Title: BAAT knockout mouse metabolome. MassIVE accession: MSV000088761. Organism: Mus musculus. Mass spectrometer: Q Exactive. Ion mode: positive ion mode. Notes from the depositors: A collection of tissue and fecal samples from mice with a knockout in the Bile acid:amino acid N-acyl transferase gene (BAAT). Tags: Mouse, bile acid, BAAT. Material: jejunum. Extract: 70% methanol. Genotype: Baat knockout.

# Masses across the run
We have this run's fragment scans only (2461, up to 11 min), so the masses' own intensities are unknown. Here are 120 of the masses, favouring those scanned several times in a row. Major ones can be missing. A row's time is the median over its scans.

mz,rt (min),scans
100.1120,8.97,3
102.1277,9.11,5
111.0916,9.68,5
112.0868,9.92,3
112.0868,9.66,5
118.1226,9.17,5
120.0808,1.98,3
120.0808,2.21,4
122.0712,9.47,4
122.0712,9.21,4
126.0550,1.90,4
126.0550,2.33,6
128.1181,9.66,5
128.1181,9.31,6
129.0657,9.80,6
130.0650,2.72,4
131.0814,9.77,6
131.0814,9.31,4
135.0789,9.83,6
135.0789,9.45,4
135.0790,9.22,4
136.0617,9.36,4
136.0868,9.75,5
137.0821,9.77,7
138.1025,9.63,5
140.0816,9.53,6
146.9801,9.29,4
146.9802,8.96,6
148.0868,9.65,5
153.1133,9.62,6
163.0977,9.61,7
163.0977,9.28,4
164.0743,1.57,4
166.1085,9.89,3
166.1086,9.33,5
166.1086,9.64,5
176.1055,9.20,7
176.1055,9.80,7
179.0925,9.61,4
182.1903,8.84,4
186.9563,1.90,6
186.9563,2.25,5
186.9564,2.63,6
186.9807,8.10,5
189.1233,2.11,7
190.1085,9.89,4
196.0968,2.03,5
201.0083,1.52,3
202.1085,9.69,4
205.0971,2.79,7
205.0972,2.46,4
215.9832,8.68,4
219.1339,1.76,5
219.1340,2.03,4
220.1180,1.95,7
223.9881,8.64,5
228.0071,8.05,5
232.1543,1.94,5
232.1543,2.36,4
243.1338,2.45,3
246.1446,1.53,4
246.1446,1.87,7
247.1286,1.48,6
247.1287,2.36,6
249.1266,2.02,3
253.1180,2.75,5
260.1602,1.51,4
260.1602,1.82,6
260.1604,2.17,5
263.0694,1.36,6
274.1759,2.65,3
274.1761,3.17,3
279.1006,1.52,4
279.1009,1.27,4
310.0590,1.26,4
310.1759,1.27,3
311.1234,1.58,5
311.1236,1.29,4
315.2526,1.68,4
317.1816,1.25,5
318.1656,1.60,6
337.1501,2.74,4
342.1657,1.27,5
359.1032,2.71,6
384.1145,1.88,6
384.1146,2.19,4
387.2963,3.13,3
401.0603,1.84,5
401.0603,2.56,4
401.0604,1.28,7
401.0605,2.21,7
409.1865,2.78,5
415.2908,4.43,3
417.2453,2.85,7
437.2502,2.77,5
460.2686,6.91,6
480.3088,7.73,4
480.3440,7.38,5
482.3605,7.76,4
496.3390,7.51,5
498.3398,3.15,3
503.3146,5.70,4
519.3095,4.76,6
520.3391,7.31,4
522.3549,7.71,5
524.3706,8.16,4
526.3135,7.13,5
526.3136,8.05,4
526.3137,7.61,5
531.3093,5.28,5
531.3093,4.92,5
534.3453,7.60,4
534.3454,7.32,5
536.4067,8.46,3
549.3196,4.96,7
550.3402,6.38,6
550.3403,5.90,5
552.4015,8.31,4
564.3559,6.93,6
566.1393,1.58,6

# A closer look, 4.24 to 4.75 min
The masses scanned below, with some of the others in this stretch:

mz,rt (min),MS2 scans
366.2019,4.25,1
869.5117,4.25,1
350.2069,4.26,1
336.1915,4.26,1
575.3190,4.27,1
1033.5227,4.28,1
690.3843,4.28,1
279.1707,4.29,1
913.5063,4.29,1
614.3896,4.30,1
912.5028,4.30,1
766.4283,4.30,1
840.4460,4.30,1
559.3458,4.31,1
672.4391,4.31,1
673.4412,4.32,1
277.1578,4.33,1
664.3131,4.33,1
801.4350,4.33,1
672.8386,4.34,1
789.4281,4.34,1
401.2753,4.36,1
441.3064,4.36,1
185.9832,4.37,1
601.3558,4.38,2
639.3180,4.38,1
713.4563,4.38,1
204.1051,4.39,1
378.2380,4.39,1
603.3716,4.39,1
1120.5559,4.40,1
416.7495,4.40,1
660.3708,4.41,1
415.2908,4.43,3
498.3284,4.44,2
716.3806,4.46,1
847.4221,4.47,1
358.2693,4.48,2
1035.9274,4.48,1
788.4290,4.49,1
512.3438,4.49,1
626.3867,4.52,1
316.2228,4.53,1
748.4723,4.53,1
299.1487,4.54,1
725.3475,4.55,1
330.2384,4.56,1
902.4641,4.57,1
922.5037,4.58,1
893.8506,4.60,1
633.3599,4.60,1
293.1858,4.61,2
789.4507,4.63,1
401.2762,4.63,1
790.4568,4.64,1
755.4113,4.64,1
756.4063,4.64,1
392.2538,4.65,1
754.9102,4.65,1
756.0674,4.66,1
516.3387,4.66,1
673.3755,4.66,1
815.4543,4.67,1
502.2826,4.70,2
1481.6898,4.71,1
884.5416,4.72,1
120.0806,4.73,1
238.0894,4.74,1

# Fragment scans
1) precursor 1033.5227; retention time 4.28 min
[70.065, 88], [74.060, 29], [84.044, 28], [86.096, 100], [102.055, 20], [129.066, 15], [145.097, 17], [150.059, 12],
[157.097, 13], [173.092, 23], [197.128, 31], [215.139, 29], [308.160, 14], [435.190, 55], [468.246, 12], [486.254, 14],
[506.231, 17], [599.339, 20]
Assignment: Tentative composition C47H73N10O16+. This scan alone may not settle the call. Confidence 0.62.

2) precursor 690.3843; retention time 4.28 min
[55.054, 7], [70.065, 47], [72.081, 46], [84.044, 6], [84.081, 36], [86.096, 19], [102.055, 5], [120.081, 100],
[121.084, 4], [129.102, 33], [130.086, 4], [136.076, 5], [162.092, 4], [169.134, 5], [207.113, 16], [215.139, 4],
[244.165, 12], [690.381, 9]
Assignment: Fragments with one fitting formula: 129.102 C6H13N2O+, 120.081 C8H10N+, 84.081 C5H10N+, 72.081 C4H10N+, 70.065 C4H8N+. Often a marker: 120.081 (phenylalanine immonium), 84.081 (lysine or pipecolate immonium), 70.065 (proline immonium); isomers are possible.

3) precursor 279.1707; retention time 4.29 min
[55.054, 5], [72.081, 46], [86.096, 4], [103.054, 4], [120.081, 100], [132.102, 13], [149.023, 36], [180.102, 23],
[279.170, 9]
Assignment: Ion C15H23N2O3+, likely [M+H]+ of C15H22N2O3; structure open. Confidence 0.86.

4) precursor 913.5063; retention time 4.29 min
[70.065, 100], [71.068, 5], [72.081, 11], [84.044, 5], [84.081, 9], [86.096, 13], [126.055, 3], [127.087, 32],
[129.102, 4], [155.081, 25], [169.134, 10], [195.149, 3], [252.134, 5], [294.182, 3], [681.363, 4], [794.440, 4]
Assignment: Fragments with one fitting formula: 155.081 C7H11N2O2+, 127.087 C6H11N2O+, 86.096 C5H12N+, 72.081 C4H10N+, 70.065 C4H8N+. Often a marker: 70.065 (proline immonium); isomers are possible.

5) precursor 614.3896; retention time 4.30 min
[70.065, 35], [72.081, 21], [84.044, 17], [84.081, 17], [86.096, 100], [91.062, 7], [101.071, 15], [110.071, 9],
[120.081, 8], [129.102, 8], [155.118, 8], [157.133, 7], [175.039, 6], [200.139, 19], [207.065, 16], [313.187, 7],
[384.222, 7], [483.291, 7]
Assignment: Fragments with one fitting formula: 86.096 C5H12N+, 84.081 C5H10N+, 84.044 C4H6NO+, 72.081 C4H10N+, 70.065 C4H8N+. Often a marker: 86.096 (leucine or isoleucine immonium), 84.081 (lysine or pipecolate immonium), 84.044 (glutamate or glutamine fragment); isomers are possible. Formula candidates: C33H52N5O6+ 0.09.

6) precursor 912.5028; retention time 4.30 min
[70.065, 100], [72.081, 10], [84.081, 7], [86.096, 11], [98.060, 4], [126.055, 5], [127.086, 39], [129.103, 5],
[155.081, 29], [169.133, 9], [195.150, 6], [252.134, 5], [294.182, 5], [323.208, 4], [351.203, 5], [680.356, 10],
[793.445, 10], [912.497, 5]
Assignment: Fragments with one fitting formula: 155.081 C7H11N2O2+, 127.086 C6H11N2O+, 86.096 C5H12N+, 72.081 C4H10N+, 70.065 C4H8N+. Often a marker: 70.065 (proline immonium); isomers are possible.

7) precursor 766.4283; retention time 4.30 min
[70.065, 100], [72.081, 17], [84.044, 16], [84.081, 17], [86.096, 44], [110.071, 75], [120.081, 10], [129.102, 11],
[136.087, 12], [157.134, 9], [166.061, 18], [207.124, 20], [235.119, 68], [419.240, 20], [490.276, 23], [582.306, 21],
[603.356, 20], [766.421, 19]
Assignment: Fragments with one fitting formula: 110.071 C5H8N3+, 86.096 C5H12N+, 84.081 C5H10N+, 72.081 C4H10N+, 70.065 C4H8N+. Often a marker: 110.071 (histidine immonium), 86.096 (leucine or isoleucine immonium), 84.081 (lysine or pipecolate immonium); isomers are possible.

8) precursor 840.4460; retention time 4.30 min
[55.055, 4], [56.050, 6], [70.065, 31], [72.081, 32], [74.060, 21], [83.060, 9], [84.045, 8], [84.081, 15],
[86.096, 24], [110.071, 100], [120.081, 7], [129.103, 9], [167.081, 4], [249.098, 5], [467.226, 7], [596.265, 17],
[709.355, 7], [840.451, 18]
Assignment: Fragments with one fitting formula: 110.071 C5H8N3+, 86.096 C5H12N+, 74.060 C3H8NO+, 72.081 C4H10N+, 70.065 C4H8N+. Often a marker: 110.071 (histidine immonium), 86.096 (leucine or isoleucine immonium), 70.065 (proline immonium); isomers are possible.

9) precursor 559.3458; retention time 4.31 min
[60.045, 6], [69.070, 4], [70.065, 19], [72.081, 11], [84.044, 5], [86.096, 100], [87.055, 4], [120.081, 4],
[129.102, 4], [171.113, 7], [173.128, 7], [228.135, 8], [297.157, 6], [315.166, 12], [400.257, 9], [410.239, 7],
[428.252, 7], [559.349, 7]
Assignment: Ion C25H47N6O8+, likely [M+H]+ of C25H46N6O8; structure open. Confidence 0.89.

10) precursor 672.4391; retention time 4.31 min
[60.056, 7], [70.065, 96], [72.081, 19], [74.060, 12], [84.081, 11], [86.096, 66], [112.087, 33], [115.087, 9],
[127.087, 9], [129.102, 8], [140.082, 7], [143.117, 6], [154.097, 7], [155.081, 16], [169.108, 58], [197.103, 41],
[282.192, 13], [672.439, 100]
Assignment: Peaks explained: 86.096 C5H12N+, 70.065 C4H8N+. Ion C30H58N9O8+, likely [M+H]+ of C30H57N9O8; structure open. Confidence 0.85.

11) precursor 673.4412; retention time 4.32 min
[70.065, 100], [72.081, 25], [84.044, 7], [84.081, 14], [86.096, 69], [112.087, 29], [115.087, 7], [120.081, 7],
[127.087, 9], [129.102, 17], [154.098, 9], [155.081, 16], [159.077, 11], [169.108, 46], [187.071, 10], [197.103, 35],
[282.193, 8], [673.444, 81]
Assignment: Ion C30H58N9O8+, likely [M+H]+ of C30H57N9O8; structure open. The selected precursor is its M+1 isotope peak. Confidence 0.72.

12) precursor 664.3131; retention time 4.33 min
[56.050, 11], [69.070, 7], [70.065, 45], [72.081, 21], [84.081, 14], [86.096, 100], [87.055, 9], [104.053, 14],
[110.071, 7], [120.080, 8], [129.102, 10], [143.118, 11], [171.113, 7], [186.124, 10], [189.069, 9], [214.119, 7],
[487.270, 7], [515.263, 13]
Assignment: Peaks explained: 86.096 C5H12N+, 70.065 C4H8N+. Ion C27H50N7O8S2+, likely [M+H]+ of C27H49N7O8S2; structure open. Confidence 0.88. Likely class: Carboxylic acids and derivatives.
Candidates for C27H49N7O8S2 [M+H]+, with the chance of each:
- CCC(C)C(NC(=O)CNC(=O)C(N)CCSC)C(=O)NC(CC(N)=O)C(=O)NC(C(=O)NC(CCSC)C(=O)O)C(C)C (in silico) (12%)
- something else (88%)

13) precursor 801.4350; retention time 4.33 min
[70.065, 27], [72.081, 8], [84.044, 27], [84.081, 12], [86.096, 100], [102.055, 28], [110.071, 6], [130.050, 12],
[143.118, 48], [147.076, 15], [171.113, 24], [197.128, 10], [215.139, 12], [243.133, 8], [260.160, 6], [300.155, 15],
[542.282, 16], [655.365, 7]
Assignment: Fragments with one fitting formula: 143.118 C7H15N2O+, 102.055 C4H8NO2+, 86.096 C5H12N+, 84.044 C4H6NO+, 70.065 C4H8N+. Often a marker: 86.096 (leucine or isoleucine immonium), 84.044 (glutamate or glutamine fragment), 70.065 (proline immonium); isomers are possible.

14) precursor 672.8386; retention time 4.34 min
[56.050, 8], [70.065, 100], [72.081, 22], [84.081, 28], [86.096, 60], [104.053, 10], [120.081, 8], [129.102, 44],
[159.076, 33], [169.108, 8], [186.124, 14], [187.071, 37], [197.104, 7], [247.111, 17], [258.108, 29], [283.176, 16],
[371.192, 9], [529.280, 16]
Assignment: Fragments with one fitting formula: 159.076 C6H11N2O3+, 129.102 C6H13N2O+, 86.096 C5H12N+, 84.081 C5H10N+, 70.065 C4H8N+. Often a marker: 86.096 (leucine or isoleucine immonium), 84.081 (lysine or pipecolate immonium), 70.065 (proline immonium); isomers are possible.

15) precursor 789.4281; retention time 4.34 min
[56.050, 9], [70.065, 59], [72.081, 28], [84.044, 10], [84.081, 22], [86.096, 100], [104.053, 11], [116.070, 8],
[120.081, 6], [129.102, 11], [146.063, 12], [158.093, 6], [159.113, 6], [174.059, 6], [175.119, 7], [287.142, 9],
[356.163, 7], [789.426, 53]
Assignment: Tentative composition C33H61N10O10S+. Confidence 0.71.

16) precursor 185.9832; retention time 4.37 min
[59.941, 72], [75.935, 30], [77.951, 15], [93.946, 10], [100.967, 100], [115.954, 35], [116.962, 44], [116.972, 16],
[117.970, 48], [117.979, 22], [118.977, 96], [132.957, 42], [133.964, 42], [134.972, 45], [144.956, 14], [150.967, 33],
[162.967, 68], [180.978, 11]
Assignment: Likely inorganic or metal-containing ion. Confidence 0.80.

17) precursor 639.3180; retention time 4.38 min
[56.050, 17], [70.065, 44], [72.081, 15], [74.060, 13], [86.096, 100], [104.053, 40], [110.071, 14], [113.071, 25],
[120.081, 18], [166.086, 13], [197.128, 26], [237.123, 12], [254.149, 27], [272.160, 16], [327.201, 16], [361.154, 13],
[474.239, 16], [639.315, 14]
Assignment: Ion C29H47N6O8S+, likely [M+H]+ of C29H46N6O8S; structure open. Confidence 0.77. Likely class: Carboxylic acids and derivatives.

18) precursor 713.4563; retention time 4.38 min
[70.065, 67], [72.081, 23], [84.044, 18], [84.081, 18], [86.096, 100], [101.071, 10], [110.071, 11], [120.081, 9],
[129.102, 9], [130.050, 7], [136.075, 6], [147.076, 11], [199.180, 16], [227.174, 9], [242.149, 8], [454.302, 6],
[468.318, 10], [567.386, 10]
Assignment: Assigned ions: 199.180 C11H23N2O+, 86.096 C5H12N+, 84.081 C5H10N+, 84.044 C4H6NO+, 72.081 C4H10N+, 70.065 C4H8N+. Tentative composition C33H61N8O9+. Confidence 0.69.

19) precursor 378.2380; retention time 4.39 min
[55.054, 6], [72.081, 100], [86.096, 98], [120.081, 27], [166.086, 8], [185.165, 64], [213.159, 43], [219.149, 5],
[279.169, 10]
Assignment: Ion C20H32N3O4+, likely [M+H]+ of C20H31N3O4; structure open. Confidence 0.99. Likely class: Polypeptides.
Candidates for C20H31N3O4 [M+H]+, with the chance of each:
- Val-Leu-Phe, CC(C)CC(NC(=O)C(N)C(C)C)C(=O)NC(Cc1ccccc1)C(=O)O (19%)
- Val-Ile-Phe, CCC(C)C(NC(=O)C(N)C(C)C)C(=O)NC(Cc1ccccc1)C(=O)O (8%)
- something else (73%)

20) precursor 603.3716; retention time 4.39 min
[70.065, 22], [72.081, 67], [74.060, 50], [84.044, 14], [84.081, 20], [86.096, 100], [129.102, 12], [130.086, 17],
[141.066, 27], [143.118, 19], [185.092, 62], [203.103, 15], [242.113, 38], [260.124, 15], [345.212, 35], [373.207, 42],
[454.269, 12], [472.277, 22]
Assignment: Tentative composition C27H51N6O9+. Confidence 0.62.

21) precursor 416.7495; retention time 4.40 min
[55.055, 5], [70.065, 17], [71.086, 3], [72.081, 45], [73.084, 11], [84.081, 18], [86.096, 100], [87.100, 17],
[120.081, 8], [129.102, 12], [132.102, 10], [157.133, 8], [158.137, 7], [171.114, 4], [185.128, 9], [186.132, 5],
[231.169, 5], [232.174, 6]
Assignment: Fragments with one fitting formula: 129.102 C6H13N2O+, 86.096 C5H12N+, 84.081 C5H10N+, 72.081 C4H10N+, 70.065 C4H8N+. Often a marker: 86.096 (leucine or isoleucine immonium), 84.081 (lysine or pipecolate immonium), 70.065 (proline immonium); isomers are possible.

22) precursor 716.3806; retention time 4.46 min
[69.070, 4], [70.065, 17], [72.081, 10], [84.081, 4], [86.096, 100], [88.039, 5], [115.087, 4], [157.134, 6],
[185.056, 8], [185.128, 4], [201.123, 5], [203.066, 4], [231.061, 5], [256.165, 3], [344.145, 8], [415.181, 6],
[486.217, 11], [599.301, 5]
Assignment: Ion C31H54N7O12+, likely [M+H]+ of C31H53N7O12; structure open. Confidence 0.96. Likely class: Carboxylic acids and derivatives.

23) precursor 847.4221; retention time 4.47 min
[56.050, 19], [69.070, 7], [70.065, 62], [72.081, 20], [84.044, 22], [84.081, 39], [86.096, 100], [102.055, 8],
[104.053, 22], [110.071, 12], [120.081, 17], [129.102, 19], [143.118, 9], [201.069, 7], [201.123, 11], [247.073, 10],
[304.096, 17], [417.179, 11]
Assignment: Fragments with one fitting formula: 86.096 C5H12N+, 84.081 C5H10N+, 84.044 C4H6NO+, 72.081 C4H10N+, 70.065 C4H8N+. Often a marker: 86.096 (leucine or isoleucine immonium), 84.081 (lysine or pipecolate immonium), 84.044 (glutamate or glutamine fragment); isomers are possible.

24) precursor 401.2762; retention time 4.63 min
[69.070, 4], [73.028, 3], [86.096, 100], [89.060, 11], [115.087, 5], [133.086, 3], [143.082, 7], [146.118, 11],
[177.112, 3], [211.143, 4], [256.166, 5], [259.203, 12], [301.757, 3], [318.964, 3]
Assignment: Fragments with one fitting formula: 146.118 C7H16NO2+, 115.087 C5H11N2O+, 89.060 C4H9O2+, 86.096 C5H12N+. Often a marker: 86.096 (leucine or isoleucine immonium); isomers are possible.

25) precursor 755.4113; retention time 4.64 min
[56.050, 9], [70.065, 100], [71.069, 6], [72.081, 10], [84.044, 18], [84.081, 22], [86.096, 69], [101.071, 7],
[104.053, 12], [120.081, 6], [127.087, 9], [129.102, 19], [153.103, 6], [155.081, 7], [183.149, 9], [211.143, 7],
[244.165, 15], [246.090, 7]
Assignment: Fragments with one fitting formula: 129.102 C6H13N2O+, 86.096 C5H12N+, 84.081 C5H10N+, 84.044 C4H6NO+, 70.065 C4H8N+. Often a marker: 86.096 (leucine or isoleucine immonium), 84.081 (lysine or pipecolate immonium), 84.044 (glutamate or glutamine fragment); isomers are possible.

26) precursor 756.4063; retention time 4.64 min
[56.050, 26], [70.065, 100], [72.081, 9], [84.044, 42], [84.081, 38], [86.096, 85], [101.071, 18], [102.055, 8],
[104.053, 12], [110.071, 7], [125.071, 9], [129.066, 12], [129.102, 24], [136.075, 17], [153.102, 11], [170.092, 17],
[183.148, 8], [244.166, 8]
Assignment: Fragments with one fitting formula: 86.096 C5H12N+, 84.081 C5H10N+, 84.044 C4H6NO+, 70.065 C4H8N+, 56.050 C3H6N+. Often a marker: 86.096 (leucine or isoleucine immonium), 84.081 (lysine or pipecolate immonium), 84.044 (glutamate or glutamine fragment); isomers are possible. Formula candidates: C40H58N3O11+ 0.14.

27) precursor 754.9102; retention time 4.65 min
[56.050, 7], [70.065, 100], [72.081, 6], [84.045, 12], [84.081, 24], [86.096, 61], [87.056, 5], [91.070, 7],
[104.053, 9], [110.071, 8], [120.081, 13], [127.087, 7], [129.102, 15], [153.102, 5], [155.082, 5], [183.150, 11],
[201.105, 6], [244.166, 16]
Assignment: Fragments with one fitting formula: 129.102 C6H13N2O+, 120.081 C8H10N+, 86.096 C5H12N+, 84.081 C5H10N+, 70.065 C4H8N+. Often a marker: 86.096 (leucine or isoleucine immonium), 84.081 (lysine or pipecolate immonium), 70.065 (proline immonium); isomers are possible.

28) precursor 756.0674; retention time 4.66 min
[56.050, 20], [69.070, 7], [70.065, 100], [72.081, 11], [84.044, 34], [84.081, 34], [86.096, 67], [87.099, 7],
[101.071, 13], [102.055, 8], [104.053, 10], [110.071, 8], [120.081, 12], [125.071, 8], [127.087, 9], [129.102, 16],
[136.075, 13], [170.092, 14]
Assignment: Fragments with one fitting formula: 86.096 C5H12N+, 84.081 C5H10N+, 84.044 C4H6NO+, 70.065 C4H8N+, 56.050 C3H6N+. Often a marker: 86.096 (leucine or isoleucine immonium), 84.081 (lysine or pipecolate immonium), 84.044 (glutamate or glutamine fragment); isomers are possible.

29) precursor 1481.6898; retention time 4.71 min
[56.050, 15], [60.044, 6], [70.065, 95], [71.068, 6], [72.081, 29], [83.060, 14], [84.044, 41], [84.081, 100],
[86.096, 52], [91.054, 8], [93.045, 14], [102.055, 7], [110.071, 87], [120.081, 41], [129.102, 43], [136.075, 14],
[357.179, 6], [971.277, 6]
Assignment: Fragments with one fitting formula: 129.102 C6H13N2O+, 110.071 C5H8N3+, 86.096 C5H12N+, 84.081 C5H10N+, 70.065 C4H8N+. Often a marker: 110.071 (histidine immonium), 86.096 (leucine or isoleucine immonium), 84.081 (lysine or pipecolate immonium); isomers are possible.

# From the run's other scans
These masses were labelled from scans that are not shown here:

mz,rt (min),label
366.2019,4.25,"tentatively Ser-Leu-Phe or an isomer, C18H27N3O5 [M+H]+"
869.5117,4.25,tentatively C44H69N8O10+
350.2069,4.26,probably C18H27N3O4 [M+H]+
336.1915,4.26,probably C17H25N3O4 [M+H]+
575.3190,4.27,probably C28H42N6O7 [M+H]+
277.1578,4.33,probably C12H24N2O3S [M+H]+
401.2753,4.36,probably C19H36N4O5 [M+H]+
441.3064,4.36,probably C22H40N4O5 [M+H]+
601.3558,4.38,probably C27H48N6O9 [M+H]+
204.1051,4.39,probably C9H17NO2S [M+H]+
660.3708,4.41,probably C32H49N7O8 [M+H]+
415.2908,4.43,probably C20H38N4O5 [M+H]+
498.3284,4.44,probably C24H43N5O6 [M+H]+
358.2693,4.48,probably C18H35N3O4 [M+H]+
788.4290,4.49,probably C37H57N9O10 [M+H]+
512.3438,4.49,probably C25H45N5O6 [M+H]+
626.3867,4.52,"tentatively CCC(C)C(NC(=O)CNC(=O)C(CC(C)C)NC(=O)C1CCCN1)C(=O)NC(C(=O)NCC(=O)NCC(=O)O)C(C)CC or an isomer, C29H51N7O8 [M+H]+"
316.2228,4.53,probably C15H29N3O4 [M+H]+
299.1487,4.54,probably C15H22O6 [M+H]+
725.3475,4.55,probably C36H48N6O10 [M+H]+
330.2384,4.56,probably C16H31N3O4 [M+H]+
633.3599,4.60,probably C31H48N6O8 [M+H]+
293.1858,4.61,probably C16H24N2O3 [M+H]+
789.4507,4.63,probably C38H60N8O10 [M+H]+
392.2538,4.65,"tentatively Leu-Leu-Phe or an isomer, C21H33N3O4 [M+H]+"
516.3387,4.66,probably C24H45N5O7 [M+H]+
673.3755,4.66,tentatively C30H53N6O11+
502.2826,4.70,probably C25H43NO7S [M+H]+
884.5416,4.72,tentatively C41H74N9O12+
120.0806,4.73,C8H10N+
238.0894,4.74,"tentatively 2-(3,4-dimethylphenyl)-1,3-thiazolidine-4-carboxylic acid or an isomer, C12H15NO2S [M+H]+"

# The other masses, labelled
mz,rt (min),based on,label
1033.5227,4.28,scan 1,tentatively C47H73N10O16+
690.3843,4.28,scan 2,unknown
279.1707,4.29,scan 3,probably C15H22N2O3 [M+H]+
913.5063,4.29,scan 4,unknown
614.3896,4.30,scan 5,unknown
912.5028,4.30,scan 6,unknown
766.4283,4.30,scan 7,unknown
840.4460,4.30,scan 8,unknown
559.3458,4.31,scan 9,probably C25H46N6O8 [M+H]+
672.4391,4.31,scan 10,probably C30H57N9O8 [M+H]+
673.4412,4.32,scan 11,perhaps an isotope peak of C30H58N9O8+
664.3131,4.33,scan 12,probably C27H49N7O8S2 [M+H]+
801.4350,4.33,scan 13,unknown
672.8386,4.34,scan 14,unknown
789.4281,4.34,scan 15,tentatively C33H61N10O10S+
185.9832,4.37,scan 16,probably an inorganic or metal-containing ion
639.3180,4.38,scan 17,probably C29H46N6O8S [M+H]+
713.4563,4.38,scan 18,tentatively C33H61N8O9+
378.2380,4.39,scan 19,probably C20H31N3O4 [M+H]+
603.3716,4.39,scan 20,tentatively C27H51N6O9+
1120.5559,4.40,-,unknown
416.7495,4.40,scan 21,unknown
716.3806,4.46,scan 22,probably C31H53N7O12 [M+H]+
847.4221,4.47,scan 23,unknown
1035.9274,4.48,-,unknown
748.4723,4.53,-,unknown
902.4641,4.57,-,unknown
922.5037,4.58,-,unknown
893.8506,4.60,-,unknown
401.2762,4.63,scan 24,unknown
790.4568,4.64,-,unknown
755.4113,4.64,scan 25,unknown
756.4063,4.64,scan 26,unknown
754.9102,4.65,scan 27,unknown
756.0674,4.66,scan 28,unknown
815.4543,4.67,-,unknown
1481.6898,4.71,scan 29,unknown